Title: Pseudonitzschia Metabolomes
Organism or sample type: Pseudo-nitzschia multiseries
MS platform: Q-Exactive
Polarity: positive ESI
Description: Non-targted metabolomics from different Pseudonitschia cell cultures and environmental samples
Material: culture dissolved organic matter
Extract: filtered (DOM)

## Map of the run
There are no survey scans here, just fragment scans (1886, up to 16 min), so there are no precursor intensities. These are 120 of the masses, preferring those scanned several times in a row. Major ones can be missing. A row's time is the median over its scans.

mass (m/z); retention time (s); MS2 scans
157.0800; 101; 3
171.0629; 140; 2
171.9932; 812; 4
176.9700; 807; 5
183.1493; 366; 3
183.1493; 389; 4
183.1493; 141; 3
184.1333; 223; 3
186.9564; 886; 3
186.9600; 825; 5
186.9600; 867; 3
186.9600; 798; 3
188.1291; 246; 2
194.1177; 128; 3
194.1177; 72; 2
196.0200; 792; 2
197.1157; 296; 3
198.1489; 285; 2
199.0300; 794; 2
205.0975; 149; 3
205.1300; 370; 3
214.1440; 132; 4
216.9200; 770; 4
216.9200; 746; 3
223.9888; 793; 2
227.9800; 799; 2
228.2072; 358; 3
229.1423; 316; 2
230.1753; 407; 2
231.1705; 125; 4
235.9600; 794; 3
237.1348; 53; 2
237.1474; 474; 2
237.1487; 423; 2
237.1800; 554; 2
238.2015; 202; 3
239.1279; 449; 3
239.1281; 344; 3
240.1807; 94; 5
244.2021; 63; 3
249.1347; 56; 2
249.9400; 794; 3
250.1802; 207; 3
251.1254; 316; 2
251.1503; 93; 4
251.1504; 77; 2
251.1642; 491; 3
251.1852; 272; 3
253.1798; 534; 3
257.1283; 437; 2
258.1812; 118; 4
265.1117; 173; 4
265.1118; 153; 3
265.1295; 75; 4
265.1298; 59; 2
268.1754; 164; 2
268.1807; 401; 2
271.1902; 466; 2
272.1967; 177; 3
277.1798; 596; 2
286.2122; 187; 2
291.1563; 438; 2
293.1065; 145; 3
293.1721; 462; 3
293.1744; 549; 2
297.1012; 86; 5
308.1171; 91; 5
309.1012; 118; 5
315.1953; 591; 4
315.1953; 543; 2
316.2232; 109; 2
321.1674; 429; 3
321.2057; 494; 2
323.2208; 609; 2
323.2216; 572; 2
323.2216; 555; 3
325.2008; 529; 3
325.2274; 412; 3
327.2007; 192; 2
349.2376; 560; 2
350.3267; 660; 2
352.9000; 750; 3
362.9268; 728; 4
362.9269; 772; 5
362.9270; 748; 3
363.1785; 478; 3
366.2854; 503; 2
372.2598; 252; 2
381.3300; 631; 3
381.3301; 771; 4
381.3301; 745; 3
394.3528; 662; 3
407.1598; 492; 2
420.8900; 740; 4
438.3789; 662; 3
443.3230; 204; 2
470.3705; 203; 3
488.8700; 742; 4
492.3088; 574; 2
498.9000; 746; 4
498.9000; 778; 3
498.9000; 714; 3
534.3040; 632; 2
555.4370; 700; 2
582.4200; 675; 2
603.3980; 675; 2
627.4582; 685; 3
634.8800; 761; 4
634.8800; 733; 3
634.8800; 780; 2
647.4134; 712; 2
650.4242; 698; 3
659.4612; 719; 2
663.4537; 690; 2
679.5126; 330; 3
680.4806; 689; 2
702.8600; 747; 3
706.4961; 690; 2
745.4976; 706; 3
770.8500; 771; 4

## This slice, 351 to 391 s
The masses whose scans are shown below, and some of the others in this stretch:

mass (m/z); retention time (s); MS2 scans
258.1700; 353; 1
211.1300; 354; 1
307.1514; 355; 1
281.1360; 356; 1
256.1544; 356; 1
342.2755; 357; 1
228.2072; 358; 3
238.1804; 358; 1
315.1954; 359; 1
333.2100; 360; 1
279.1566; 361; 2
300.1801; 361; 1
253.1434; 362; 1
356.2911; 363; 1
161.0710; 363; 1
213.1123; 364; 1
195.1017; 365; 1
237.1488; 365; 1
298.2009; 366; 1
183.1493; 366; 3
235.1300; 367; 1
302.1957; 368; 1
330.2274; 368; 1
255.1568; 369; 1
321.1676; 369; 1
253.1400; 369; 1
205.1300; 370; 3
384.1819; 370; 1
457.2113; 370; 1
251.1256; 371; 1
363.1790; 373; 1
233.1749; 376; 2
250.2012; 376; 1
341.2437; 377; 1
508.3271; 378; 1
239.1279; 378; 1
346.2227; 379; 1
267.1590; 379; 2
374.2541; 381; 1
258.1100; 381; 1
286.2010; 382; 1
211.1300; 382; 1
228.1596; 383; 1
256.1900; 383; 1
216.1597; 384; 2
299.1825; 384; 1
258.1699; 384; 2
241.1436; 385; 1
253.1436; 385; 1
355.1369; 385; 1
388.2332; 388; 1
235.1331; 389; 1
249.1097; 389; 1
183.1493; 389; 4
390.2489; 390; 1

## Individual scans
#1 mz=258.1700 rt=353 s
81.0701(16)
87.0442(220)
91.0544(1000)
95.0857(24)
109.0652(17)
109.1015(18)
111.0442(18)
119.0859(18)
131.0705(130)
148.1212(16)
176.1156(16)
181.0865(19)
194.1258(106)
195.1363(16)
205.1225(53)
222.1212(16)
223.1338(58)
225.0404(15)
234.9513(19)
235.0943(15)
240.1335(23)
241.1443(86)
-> The ion is C13H24NO4+.
Assigned peaks: 241.1443: C13H21O4+ (loss of NH3); 223.1338: C13H19O3+ (loss of H2O + NH3); 205.1225: C13H17O2+ (loss of 2 H2O + NH3); 131.0705: C6H11O3+ (loss of C7H13NO); 91.0544: C7H7+; 87.0442: C4H7O2+ (loss of C9H17NO2)

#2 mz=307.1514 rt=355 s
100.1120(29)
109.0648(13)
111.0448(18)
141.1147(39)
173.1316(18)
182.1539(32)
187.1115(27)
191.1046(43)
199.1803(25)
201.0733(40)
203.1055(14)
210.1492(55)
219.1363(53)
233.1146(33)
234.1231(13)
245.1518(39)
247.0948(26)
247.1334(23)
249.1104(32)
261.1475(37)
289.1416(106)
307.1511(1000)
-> Likely formula C15H24O5 ([M+Na]+, ion C15H24NaO5+).
Chance of each structure for C15H24O5 [M+Na]+: Dihydroartemisinin, CC1CCC2C(C)C(O)OC3OC4(C)CCC1C32OO4: 27%; CC1CCC2C(C)(CO)OC3OC4(C)CCC1C32OO4: 4%; CC1CCC2C(C)C(O)OC3OC4(C)OC32C1CC4O: 4%; none of these: 65%
Assigned peaks: 307.1511: C15H24NaO5+ (precursor); 289.1416: C15H22NaO4+ (loss of H2O); 249.1104: C12H18NaO4+ (loss of C3H6O); 247.1334: C15H19O3+; 247.0948: C12H16NaO4+ (loss of C3H8O); 245.1518: C14H22NaO2+ (loss of CH2O3); 233.1146: C12H18NaO3+ (loss of C3H6O2); 219.1363: C12H20NaO2+ (loss of C3H4O3); 201.0733: C7H14NaO5+ (loss of C8H10); 191.1046: C10H16NaO2+ (loss of C5H8O3); 187.1115: C13H15O+; 111.0448: C6H7O2+ (loss of C9H17NaO3); 109.0648: C7H9O+ (loss of C8H15NaO4)

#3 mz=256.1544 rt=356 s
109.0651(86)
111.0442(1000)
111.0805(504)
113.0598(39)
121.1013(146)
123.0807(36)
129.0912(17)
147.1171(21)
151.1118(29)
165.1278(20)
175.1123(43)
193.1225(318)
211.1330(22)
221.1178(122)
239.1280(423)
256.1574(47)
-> The ion is C13H22NO4+.
Assigned peaks: 256.1574: C13H22NO4+ (precursor); 239.1280: C13H19O4+ (loss of NH3); 221.1178: C13H17O3+ (loss of H2O + NH3); 193.1225: C12H17O2+ (loss of CH5NO2); 175.1123: C12H15O+; 121.1013: C9H13+ (loss of C4H9NO4); 111.0805: C7H11O+ (loss of C6H11NO3); 111.0442: C6H7O2+ (loss of C7H15NO2); 109.0651: C7H9O+ (loss of C6H13NO3)

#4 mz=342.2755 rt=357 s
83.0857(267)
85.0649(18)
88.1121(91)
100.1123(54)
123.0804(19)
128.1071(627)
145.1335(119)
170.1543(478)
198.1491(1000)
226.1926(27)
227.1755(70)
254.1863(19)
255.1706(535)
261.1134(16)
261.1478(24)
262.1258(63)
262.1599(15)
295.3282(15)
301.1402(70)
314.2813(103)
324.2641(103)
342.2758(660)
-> Likely formula C18H35N3O3 ([M+H]+, ion C18H36N3O3+).
Assigned peaks: 342.2758: C18H36N3O3+ (precursor); 324.2641: C18H34N3O2+ (loss of H2O); 314.2813: C17H36N3O2+ (loss of CO); 255.1706: C13H23N2O3+ (loss of C5H13N); 227.1755: C12H23N2O2+ (loss of C6H13NO); 198.1491: C11H20NO2+ (loss of C7H16N2O); 170.1543: C10H20NO+ (loss of C8H16N2O2); 145.1335: C7H17N2O+ (loss of C11H19NO2); 128.1071: C7H14NO+; 100.1123: C6H14N+; 88.1121: C5H14N+; 83.0857: C6H11+

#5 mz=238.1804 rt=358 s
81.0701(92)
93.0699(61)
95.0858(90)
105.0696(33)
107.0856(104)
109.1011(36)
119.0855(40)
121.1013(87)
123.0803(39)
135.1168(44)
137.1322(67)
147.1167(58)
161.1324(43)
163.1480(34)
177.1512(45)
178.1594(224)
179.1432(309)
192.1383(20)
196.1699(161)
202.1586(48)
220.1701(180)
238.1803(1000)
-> The ion is C14H24NO2+.
Assigned peaks: 238.1803: C14H24NO2+ (precursor); 220.1701: C14H22NO+ (loss of H2O); 202.1586: C14H20N+ (loss of 2 H2O); 196.1699: C12H22NO+ (loss of C2H2O); 192.1383: C12H18NO+ (loss of C2H6O); 179.1432: C12H19O+ (loss of C2H5NO); 178.1594: C12H20N+ (loss of C2H4O2); 177.1512: C12H19N+•; 163.1480: C12H19+ (loss of C2H5NO2); 161.1324: C12H17+ (loss of C2H7NO2); 147.1167: C11H15+ (loss of C3H9NO2); 137.1322: C10H17+ (loss of C4H7NO2); 135.1168: C10H15+ (loss of C4H9NO2); 123.0803: C8H11O+ (loss of C6H13NO); 121.1013: C9H13+ (loss of C5H11NO2); 119.0855: C9H11+ (loss of C5H13NO2); 109.1011: C8H13+ (loss of C6H11NO2); 107.0856: C8H11+ (loss of C6H13NO2); 105.0696: C8H9+ (loss of C6H15NO2); 95.0858: C7H11+ (loss of C7H13NO2); 93.0699: C7H9+ (loss of C7H15NO2); 81.0701: C6H9+ (loss of C8H15NO2)

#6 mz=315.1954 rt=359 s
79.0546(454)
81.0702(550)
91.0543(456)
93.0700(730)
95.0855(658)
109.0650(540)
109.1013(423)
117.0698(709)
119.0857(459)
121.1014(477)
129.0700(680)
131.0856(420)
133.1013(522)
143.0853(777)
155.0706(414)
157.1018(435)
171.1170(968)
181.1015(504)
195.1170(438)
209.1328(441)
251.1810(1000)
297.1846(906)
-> The ion is C20H27O3+.
Assigned peaks: 297.1846: C20H25O2+ (loss of H2O); 209.1328: C16H17+ (loss of C4H10O3); 195.1170: C15H15+ (loss of C5H12O3); 181.1015: C14H13+ (loss of C6H14O3); 171.1170: C13H15+ (loss of C7H12O3); 157.1018: C12H13+ (loss of C8H14O3); 155.0706: C8H11O3+ (loss of C12H16); 143.0853: C11H11+ (loss of C9H16O3); 133.1013: C10H13+ (loss of C10H14O3); 131.0856: C10H11+ (loss of C10H16O3); 129.0700: C10H9+ (loss of C10H18O3); 121.1014: C9H13+ (loss of C11H14O3); 119.0857: C9H11+ (loss of C11H16O3); 117.0698: C9H9+ (loss of C11H18O3); 109.1013: C8H13+; 109.0650: C7H9O+; 95.0855: C7H11+; 93.0700: C7H9+; 91.0543: C7H7+; 81.0702: C6H9+; 79.0546: C6H7+

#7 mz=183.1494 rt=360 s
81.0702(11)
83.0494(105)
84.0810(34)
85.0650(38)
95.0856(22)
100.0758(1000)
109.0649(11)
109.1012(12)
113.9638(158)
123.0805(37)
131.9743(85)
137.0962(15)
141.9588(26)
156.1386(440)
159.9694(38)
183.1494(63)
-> Likely formula C10H18N2O ([M+H]+, ion C10H19N2O+).
Assigned peaks: 183.1494: C10H19N2O+ (precursor); 156.1386: C9H18NO+ (loss of HCN); 100.0758: C5H10NO+ (loss of C5H9N); 83.0494: C5H7O+ (loss of C5H12N2)

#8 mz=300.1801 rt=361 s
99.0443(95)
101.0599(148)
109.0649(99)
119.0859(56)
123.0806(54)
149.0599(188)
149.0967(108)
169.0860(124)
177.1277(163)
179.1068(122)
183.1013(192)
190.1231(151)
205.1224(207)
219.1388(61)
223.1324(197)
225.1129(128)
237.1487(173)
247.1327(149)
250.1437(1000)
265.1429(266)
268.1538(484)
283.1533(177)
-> The ion is C15H26NO5+.
Assigned peaks: 268.1538: C14H22NO4+ (loss of CH4O); 265.1429: C15H21O4+ (loss of H2O + NH3); 250.1437: C14H20NO3+; 247.1327: C15H19O3+ (loss of 2 H2O + NH3); 237.1487: C14H21O3+ (loss of CH5NO2); 225.1129: C12H17O4+ (loss of C3H9NO); 223.1324: C13H19O3+ (loss of C2H7NO2); 219.1388: C14H19O2+; 205.1224: C13H17O2+; 190.1231: C12H16NO+; 183.1013: C10H15O3+ (loss of C5H11NO2); 179.1068: C11H15O2+ (loss of C4H11NO3); 177.1277: C12H17O+ (loss of C3H9NO4); 169.0860: C9H13O3+ (loss of C6H13NO2); 149.0967: C10H13O+ (loss of C5H13NO4); 149.0599: C9H9O2+; 123.0806: C8H11O+ (loss of C7H15NO4); 119.0859: C9H11+ (loss of C6H15NO5); 109.0649: C7H9O+ (loss of C8H17NO4); 101.0599: C5H9O2+ (loss of C10H17NO3); 99.0443: C5H7O2+

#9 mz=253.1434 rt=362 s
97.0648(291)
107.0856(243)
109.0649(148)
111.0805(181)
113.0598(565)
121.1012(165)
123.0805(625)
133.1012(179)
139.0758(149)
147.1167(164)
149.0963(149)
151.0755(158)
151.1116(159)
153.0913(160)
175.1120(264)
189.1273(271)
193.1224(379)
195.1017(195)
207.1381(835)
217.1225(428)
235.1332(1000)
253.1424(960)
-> The ion is C14H21O4+.
Assigned peaks: 253.1424: C14H21O4+ (precursor); 235.1332: C14H19O3+ (loss of H2O); 217.1225: C14H17O2+ (loss of 2 H2O); 207.1381: C13H19O2+ (loss of CH2O2); 195.1017: C11H15O3+ (loss of C3H6O); 193.1224: C12H17O2+ (loss of C2H4O2); 189.1273: C13H17O+ (loss of CH2O2 + H2O); 175.1120: C12H15O+ (loss of C2H6O3); 153.0913: C9H13O2+ (loss of C5H8O2); 151.1116: C10H15O+ (loss of C4H6O3); 151.0755: C9H11O2+ (loss of C5H10O2); 149.0963: C10H13O+ (loss of C4H8O3); 147.1167: C11H15+ (loss of C3H6O4); 139.0758: C8H11O2+ (loss of C6H10O2); 133.1012: C10H13+ (loss of C4H8O4); 123.0805: C8H11O+ (loss of C6H10O3); 121.1012: C9H13+ (loss of C5H8O4); 113.0598: C6H9O2+ (loss of C8H12O2); 111.0805: C7H11O+ (loss of C7H10O3); 109.0649: C7H9O+ (loss of C7H12O3); 107.0856: C8H11+ (loss of C6H10O4); 97.0648: C6H9O+ (loss of C8H12O3)

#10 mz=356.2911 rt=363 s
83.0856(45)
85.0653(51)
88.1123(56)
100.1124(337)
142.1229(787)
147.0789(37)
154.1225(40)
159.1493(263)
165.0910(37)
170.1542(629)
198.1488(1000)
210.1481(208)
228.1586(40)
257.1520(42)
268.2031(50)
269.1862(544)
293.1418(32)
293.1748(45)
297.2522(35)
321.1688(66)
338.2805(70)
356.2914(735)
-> Likely formula C19H37N3O3 ([M+H]+, ion C19H38N3O3+).
Assigned peaks: 356.2914: C19H38N3O3+ (precursor); 338.2805: C19H36N3O2+ (loss of H2O); 269.1862: C14H25N2O3+ (loss of C5H13N); 268.2031: C14H26N3O2+ (loss of C5H12O); 210.1481: C12H20NO2+ (loss of C7H18N2O); 198.1488: C11H20NO2+ (loss of C8H18N2O); 170.1542: C10H20NO+ (loss of C9H18N2O2); 159.1493: C8H19N2O+ (loss of C11H19NO2); 142.1229: C8H16NO+; 100.1124: C6H14N+; 88.1123: C5H14N+; 85.0653: C5H9O+; 83.0856: C6H11+

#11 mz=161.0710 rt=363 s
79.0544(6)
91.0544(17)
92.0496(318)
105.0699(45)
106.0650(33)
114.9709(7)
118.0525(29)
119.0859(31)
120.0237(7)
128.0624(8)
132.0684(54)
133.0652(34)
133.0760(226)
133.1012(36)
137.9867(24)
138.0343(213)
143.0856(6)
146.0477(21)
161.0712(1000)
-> Likely formula C9H8N2O ([M+H]+, ion C9H9N2O+).
Assigned peaks: 161.0712: C9H9N2O+ (precursor); 133.0760: C8H9N2+ (loss of CO); 132.0684: C8H8N2+•; 106.0650: C7H8N+ (loss of C2HNO); 105.0699: C8H9+ (loss of CN2O); 92.0496: C6H6N+ (loss of C3H3NO); 91.0544: C7H7+ (loss of C2H2N2O)

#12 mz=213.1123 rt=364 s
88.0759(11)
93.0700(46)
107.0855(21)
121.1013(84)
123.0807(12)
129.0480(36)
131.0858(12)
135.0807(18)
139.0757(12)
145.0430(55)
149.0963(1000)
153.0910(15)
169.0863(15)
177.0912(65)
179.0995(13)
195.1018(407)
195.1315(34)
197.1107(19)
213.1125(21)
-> Likely formula C11H16O4 ([M+H]+, ion C11H17O4+). A better scan would help confirm this.
Chance of each structure for C11H16O4 [M+H]+: Dehydro-piliformic-acid, C=CCCCC=C(C(=O)O)C(C)C(=O)O: 15%; 3,4-Methyleneazelaic acid, C=C(CCCCC(=O)O)C(=C)CC(=O)O: 3%; none of these: 82%
Assigned peaks: 213.1125: C11H17O4+ (precursor); 195.1018: C11H15O3+ (loss of H2O); 177.0912: C11H13O2+ (loss of 2 H2O); 149.0963: C10H13O+ (loss of CH2O2 + H2O); 121.1013: C9H13+ (loss of C2H4O4); 93.0700: C7H9+ (loss of C4H8O4)

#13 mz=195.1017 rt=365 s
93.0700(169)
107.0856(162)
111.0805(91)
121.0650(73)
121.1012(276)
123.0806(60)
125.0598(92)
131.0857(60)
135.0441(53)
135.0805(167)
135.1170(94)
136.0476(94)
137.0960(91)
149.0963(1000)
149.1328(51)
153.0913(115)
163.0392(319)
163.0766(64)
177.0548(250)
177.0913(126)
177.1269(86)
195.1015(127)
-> Elutes with scan 12, and together they fit one molecule, C11H16O4, as [M+H]+ there and [M+H-H2O]+ here. So this ion is probably C11H15O3+.
Assigned peaks: 195.1015: C11H15O3+ (precursor); 177.0913: C11H13O2+ (loss of H2O); 153.0913: C9H13O2+ (loss of C2H2O); 149.0963: C10H13O+ (loss of CH2O2); 137.0960: C9H13O+ (loss of C2H2O2); 135.0805: C9H11O+ (loss of C2H4O2); 135.0441: C8H7O2+ (loss of C3H8O); 131.0857: C10H11+ (loss of CH2O2 + H2O); 125.0598: C7H9O2+ (loss of C4H6O); 123.0806: C8H11O+ (loss of C3H4O2); 121.1012: C9H13+ (loss of C2H2O3); 121.0650: C8H9O+ (loss of C3H6O2); 111.0805: C7H11O+ (loss of C4H4O2); 107.0856: C8H11+ (loss of C3H4O3); 93.0700: C7H9+ (loss of C4H6O3)

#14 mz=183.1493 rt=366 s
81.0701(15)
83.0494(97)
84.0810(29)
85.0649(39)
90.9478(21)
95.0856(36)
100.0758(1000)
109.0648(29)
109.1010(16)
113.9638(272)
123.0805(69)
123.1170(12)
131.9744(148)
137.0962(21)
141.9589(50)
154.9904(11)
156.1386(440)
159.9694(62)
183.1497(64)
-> Likely formula C10H18N2O ([M+H]+, ion C10H19N2O+).
Assigned peaks: 183.1497: C10H19N2O+ (precursor); 156.1386: C9H18NO+ (loss of HCN); 123.0805: C8H11O+ (loss of C2H8N2); 100.0758: C5H10NO+ (loss of C5H9N); 83.0494: C5H7O+ (loss of C5H12N2)

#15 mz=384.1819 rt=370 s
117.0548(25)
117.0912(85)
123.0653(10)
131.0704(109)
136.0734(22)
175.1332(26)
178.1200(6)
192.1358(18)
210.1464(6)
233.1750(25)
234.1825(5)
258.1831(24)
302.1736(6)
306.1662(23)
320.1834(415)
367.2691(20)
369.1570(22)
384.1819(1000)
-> Likely formula C17H31NO5S ([M+Na]+, ion C17H31NNaO5S+).
Assigned peaks: 384.1819: C17H31NNaO5S+ (precursor); 320.1834: C16H27NNaO4+ (loss of CH4OS); 258.1831: C15H25NNaO+ (loss of C2H6O4S); 233.1750: C12H25O4+ (loss of C5H6NNaOS); 192.1358: C10H19NNaO+ (loss of C7H12O4S); 175.1332: C9H19O3+; 136.0734: C6H11NNaO+; 131.0704: C6H11O3+; 117.0912: C6H13O2+; 117.0548: C5H9O3+

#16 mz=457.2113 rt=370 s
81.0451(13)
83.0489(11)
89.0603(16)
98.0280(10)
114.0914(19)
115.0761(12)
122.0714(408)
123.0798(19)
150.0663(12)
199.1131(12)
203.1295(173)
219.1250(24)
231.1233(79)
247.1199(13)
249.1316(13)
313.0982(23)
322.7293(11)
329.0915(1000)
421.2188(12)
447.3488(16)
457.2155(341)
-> Ranked ion formulas (unconfirmed): C20H33N4O6S+, score 0.10. Fragments with one fitting formula: 122.0714 C6H8N3+.

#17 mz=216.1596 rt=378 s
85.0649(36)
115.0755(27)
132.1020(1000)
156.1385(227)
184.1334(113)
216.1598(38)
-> Likely formula C11H21NO3 ([M+H]+, ion C11H22NO3+). Class: Carboxylic acids and derivatives.
Assigned peaks: 216.1598: C11H22NO3+ (precursor); 184.1334: C10H18NO2+ (loss of CH4O); 156.1385: C9H18NO+ (loss of C2H4O2); 132.1020: C6H14NO2+ (loss of C5H8O)

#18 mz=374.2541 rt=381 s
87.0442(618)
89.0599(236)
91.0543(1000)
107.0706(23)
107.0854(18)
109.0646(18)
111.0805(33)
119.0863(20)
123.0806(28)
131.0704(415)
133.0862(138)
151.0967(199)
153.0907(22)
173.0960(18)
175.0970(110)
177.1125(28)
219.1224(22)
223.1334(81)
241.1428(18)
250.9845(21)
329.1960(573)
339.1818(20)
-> Likely formula C19H32O6 ([M+NH4]+, ion C19H36NO6+).
Chance of each structure for C19H32O6 [M+NH4]+: OCCOCCOCCOCCOCCOCCCc1ccccc1 (in silico): 10%; none of these: 90%
Assigned peaks: 329.1960: C17H29O6+ (loss of C2H7N); 175.0970: C8H15O4+ (loss of C11H21NO2); 151.0967: C6H15O4+; 133.0862: C6H13O3+; 131.0704: C6H11O3+; 91.0543: C7H7+; 89.0599: C4H9O2+; 87.0442: C4H7O2+

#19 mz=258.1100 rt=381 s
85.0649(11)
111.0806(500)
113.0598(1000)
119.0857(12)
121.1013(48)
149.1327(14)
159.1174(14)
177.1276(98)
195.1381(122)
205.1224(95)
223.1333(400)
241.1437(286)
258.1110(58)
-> Best ion formula, uncertain: C13H17NNaO3+. This ion alone may not settle the call.
Assigned peaks: 258.1110: C13H17NNaO3+ (precursor); 205.1224: C13H17O2+ (loss of NNaO); 177.1276: C12H17O+ (loss of CNNaO2); 121.1013: C9H13+ (loss of C4H4NNaO3); 113.0598: C6H9O2+ (loss of C7H8NNaO); 111.0806: C7H11O+ (loss of C6H6NNaO2)

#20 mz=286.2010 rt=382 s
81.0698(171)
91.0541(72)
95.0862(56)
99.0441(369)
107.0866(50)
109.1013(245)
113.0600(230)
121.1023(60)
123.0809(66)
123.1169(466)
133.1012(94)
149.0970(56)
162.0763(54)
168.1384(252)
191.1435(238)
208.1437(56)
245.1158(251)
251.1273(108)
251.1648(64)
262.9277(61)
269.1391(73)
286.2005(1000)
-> Best ion formula, uncertain: C15H28NO4+.
Assigned peaks: 286.2005: C15H28NO4+ (precursor); 251.1648: C15H23O3+ (loss of H2O + NH3); 191.1435: C13H19O+; 168.1384: C10H18NO+ (loss of C5H10O3); 162.0763: C6H12NO4+ (loss of C9H16); 149.0970: C10H13O+; 133.1012: C10H13+; 123.1169: C9H15+ (loss of C6H13NO4); 123.0809: C8H11O+ (loss of C7H17NO3); 113.0600: C6H9O2+ (loss of C9H19NO2); 109.1013: C8H13+ (loss of C7H15NO4); 107.0866: C8H11+ (loss of C7H17NO4); 99.0441: C5H7O2+ (loss of C10H21NO2); 95.0862: C7H11+ (loss of C8H17NO4); 91.0541: C7H7+; 81.0698: C6H9+

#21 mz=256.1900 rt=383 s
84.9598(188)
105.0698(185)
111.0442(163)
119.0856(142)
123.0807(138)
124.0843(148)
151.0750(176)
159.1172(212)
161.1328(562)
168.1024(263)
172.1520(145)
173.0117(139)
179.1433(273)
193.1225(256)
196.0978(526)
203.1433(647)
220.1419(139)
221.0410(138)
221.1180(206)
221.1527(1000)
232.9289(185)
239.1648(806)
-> Best ion formula, uncertain: C14H26NO3+.
Assigned peaks: 239.1648: C14H23O3+ (loss of NH3); 203.1433: C14H19O+ (loss of 2 H2O + NH3); 193.1225: C12H17O2+; 179.1433: C12H19O+ (loss of C2H7NO2); 168.1024: C9H14NO2+ (loss of C5H12O); 161.1328: C12H17+; 159.1172: C12H15+; 123.0807: C8H11O+ (loss of C6H15NO2); 119.0856: C9H11+; 111.0442: C6H7O2+ (loss of C8H19NO); 105.0698: C8H9+

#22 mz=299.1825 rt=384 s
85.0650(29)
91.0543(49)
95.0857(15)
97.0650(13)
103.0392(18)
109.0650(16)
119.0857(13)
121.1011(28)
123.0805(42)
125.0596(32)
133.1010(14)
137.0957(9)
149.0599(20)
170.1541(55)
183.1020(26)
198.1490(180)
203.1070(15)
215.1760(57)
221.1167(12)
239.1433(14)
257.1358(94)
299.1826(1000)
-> Best ion formula, uncertain: C14H28NaO5+. This ion alone may not settle the call.

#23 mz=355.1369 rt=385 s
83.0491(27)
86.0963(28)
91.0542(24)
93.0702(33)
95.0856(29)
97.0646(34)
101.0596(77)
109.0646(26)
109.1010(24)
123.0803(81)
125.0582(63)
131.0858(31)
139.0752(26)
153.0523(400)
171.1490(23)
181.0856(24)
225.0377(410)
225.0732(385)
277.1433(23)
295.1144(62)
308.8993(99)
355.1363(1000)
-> Likely formula C15H24O8 ([M+Na]+, ion C15H24NaO8+).
Assigned peaks: 355.1363: C15H24NaO8+ (precursor); 225.0732: C9H14NaO5+ (loss of C6H10O3); 225.0377: C8H10NaO6+ (loss of C7H14O2); 181.0856: C10H13O3+ (loss of C5H11NaO5); 153.0523: C6H10NaO3+; 139.0752: C8H11O2+; 131.0858: C10H11+; 125.0582: C5H10NaO2+; 123.0803: C8H11O+; 109.1010: C8H13+; 109.0646: C7H9O+; 101.0596: C5H9O2+; 97.0646: C6H9O+; 95.0856: C7H11+; 93.0702: C7H9+; 91.0542: C7H7+; 83.0491: C5H7O+

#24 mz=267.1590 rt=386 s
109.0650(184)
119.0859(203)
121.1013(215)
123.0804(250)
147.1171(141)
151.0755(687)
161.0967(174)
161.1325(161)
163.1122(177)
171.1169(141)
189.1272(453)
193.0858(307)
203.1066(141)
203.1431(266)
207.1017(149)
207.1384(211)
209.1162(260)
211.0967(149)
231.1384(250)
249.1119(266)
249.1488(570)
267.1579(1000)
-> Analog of parthenolide (C=C1C(=O)OC2C1CCC(C)=CCCC1(C)OC21); mass difference +18.0106, +H2O. That gives C15H23O4+. The scaffold is a hypothesis.
Assigned peaks: 267.1579: C15H23O4+ (precursor); 249.1488: C15H21O3+ (loss of H2O); 231.1384: C15H19O2+ (loss of 2 H2O); 207.1384: C13H19O2+ (loss of C2H4O2); 207.1017: C12H15O3+ (loss of C3H8O); 203.1431: C14H19O+ (loss of CH2O2 + H2O); 203.1066: C13H15O2+; 193.0858: C11H13O3+ (loss of C4H10O); 189.1272: C13H17O+ (loss of C2H6O3); 171.1169: C13H15+; 163.1122: C11H15O+ (loss of C4H8O3); 161.1325: C12H17+ (loss of C3H6O4); 161.0967: C11H13O+ (loss of C4H10O3); 151.0755: C9H11O2+ (loss of C6H12O2); 147.1171: C11H15+ (loss of C4H8O4); 123.0804: C8H11O+ (loss of C7H12O3); 121.1013: C9H13+ (loss of C6H10O4); 119.0859: C9H11+ (loss of C6H12O4); 109.0650: C7H9O+ (loss of C8H14O3)

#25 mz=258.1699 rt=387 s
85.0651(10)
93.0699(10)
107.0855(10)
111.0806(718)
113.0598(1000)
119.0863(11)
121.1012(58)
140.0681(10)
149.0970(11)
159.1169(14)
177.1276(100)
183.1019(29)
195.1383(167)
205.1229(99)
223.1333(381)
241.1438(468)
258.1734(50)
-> The ion is C13H24NO4+.
Assigned peaks: 258.1734: C13H24NO4+ (precursor); 241.1438: C13H21O4+ (loss of NH3); 223.1333: C13H19O3+ (loss of H2O + NH3); 205.1229: C13H17O2+ (loss of 2 H2O + NH3); 195.1383: C12H19O2+ (loss of CH5NO2); 177.1276: C12H17O+; 121.1012: C9H13+ (loss of C4H11NO4); 113.0598: C6H9O2+ (loss of C7H15NO2); 111.0806: C7H11O+ (loss of C6H13NO3)

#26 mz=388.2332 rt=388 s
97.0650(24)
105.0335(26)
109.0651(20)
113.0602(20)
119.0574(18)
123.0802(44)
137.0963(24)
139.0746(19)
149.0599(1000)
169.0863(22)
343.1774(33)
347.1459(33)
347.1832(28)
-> Ranked ion formulas (unconfirmed): C19H34NO7+, score 0.86. If C19H34NO7+: assigned ions: 149.0599 C9H9O2+, 123.0802 C8H11O+.

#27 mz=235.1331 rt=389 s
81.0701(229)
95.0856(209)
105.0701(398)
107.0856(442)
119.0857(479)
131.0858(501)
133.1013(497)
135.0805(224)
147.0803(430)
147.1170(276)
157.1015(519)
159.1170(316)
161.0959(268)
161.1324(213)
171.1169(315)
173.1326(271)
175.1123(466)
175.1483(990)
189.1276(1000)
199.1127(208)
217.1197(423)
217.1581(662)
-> Neutral losses: CH2O2 to 189.1276, C2H4O2 to 175.1123, CH2O2 + H2O to 171.1169, C2H2O3 to 161.1324. Fragments with one fitting formula: 173.1326 C13H17+, 171.1169 C13H15+, 161.1324 C12H17+, 159.1170 C12H15+, 157.1015 C12H13+, 147.1170 C11H15+, 135.0805 C9H11O+, 133.1013 C10H13+, 131.0858 C10H11+, 119.0857 C9H11+, 107.0856 C8H11+, 105.0701 C8H9+, 95.0856 C7H11+, 81.0701 C6H9+.

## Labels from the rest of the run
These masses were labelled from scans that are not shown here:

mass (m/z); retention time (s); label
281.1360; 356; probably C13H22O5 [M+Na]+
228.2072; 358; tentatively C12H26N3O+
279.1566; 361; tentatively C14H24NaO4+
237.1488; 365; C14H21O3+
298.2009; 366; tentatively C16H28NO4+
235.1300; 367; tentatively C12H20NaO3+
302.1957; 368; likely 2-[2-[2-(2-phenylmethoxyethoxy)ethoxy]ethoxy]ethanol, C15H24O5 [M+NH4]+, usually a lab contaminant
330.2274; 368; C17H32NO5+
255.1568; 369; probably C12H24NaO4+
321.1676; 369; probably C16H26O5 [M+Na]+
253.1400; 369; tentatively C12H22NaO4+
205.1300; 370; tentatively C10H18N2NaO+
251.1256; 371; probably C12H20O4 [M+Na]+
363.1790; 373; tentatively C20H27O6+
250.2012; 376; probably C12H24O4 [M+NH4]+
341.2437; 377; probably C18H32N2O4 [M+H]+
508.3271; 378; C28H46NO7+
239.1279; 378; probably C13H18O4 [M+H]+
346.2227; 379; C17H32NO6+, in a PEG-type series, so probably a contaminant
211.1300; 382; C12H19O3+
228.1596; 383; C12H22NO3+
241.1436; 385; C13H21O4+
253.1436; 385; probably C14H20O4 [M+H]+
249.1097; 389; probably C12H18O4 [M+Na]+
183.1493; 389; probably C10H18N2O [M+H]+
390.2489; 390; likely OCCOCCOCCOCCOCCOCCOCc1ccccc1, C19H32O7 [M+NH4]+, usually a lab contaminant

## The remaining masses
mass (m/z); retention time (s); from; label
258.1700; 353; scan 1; C13H24NO4+, in a PEG-type series, so probably a contaminant
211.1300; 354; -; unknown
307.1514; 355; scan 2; probably C15H24O5 [M+Na]+
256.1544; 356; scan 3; C13H22NO4+
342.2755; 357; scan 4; probably C18H35N3O3 [M+H]+
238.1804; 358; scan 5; C14H24NO2+
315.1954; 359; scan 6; C20H27O3+
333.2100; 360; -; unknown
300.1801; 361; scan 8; C15H26NO5+
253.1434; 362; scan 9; C14H21O4+
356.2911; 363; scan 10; probably C19H37N3O3 [M+H]+
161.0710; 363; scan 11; probably C9H8N2O [M+H]+
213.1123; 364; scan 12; probably C11H16O4 [M+H]+
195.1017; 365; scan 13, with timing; probably [M+H-H2O]+ of the molecule that gives 213.1123 (C11H16O4)
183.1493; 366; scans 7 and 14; probably C10H18N2O [M+H]+
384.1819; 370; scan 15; probably C17H31NO5S [M+Na]+
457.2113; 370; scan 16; unknown
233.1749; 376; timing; probably [M+H]+ of the molecule that gives 250.2012 (C12H24O4)
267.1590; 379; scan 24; C15H23O4+
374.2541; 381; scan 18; probably C19H32O6 [M+NH4]+
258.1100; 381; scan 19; tentatively C13H17NNaO3+
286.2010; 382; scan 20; tentatively C15H28NO4+
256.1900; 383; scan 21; tentatively C14H26NO3+
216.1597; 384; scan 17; probably C11H21NO3 [M+H]+
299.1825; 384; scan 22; tentatively C14H28NaO5+
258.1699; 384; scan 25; C13H24NO4+, in a PEG-type series, so probably a contaminant
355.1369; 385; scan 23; probably C15H24O8 [M+Na]+
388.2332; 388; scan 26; unknown
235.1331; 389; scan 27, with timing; probably [M+H-H2O]+ of the molecule that gives 253.1436 (C14H20O4)

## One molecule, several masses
- At 364 s, 2 masses probably come from one molecule, C11H16O4: 213.1123 [M+H]+ and 195.1017 [M+H-H2O]+.
- At 376 s, 2 masses probably come from one molecule, C12H24O4: 250.2012 [M+NH4]+ and 233.1749 [M+H]+.
- At 385 s, 2 masses probably come from one molecule, C14H20O4: 253.1436 [M+H]+ and 235.1331 [M+H-H2O]+.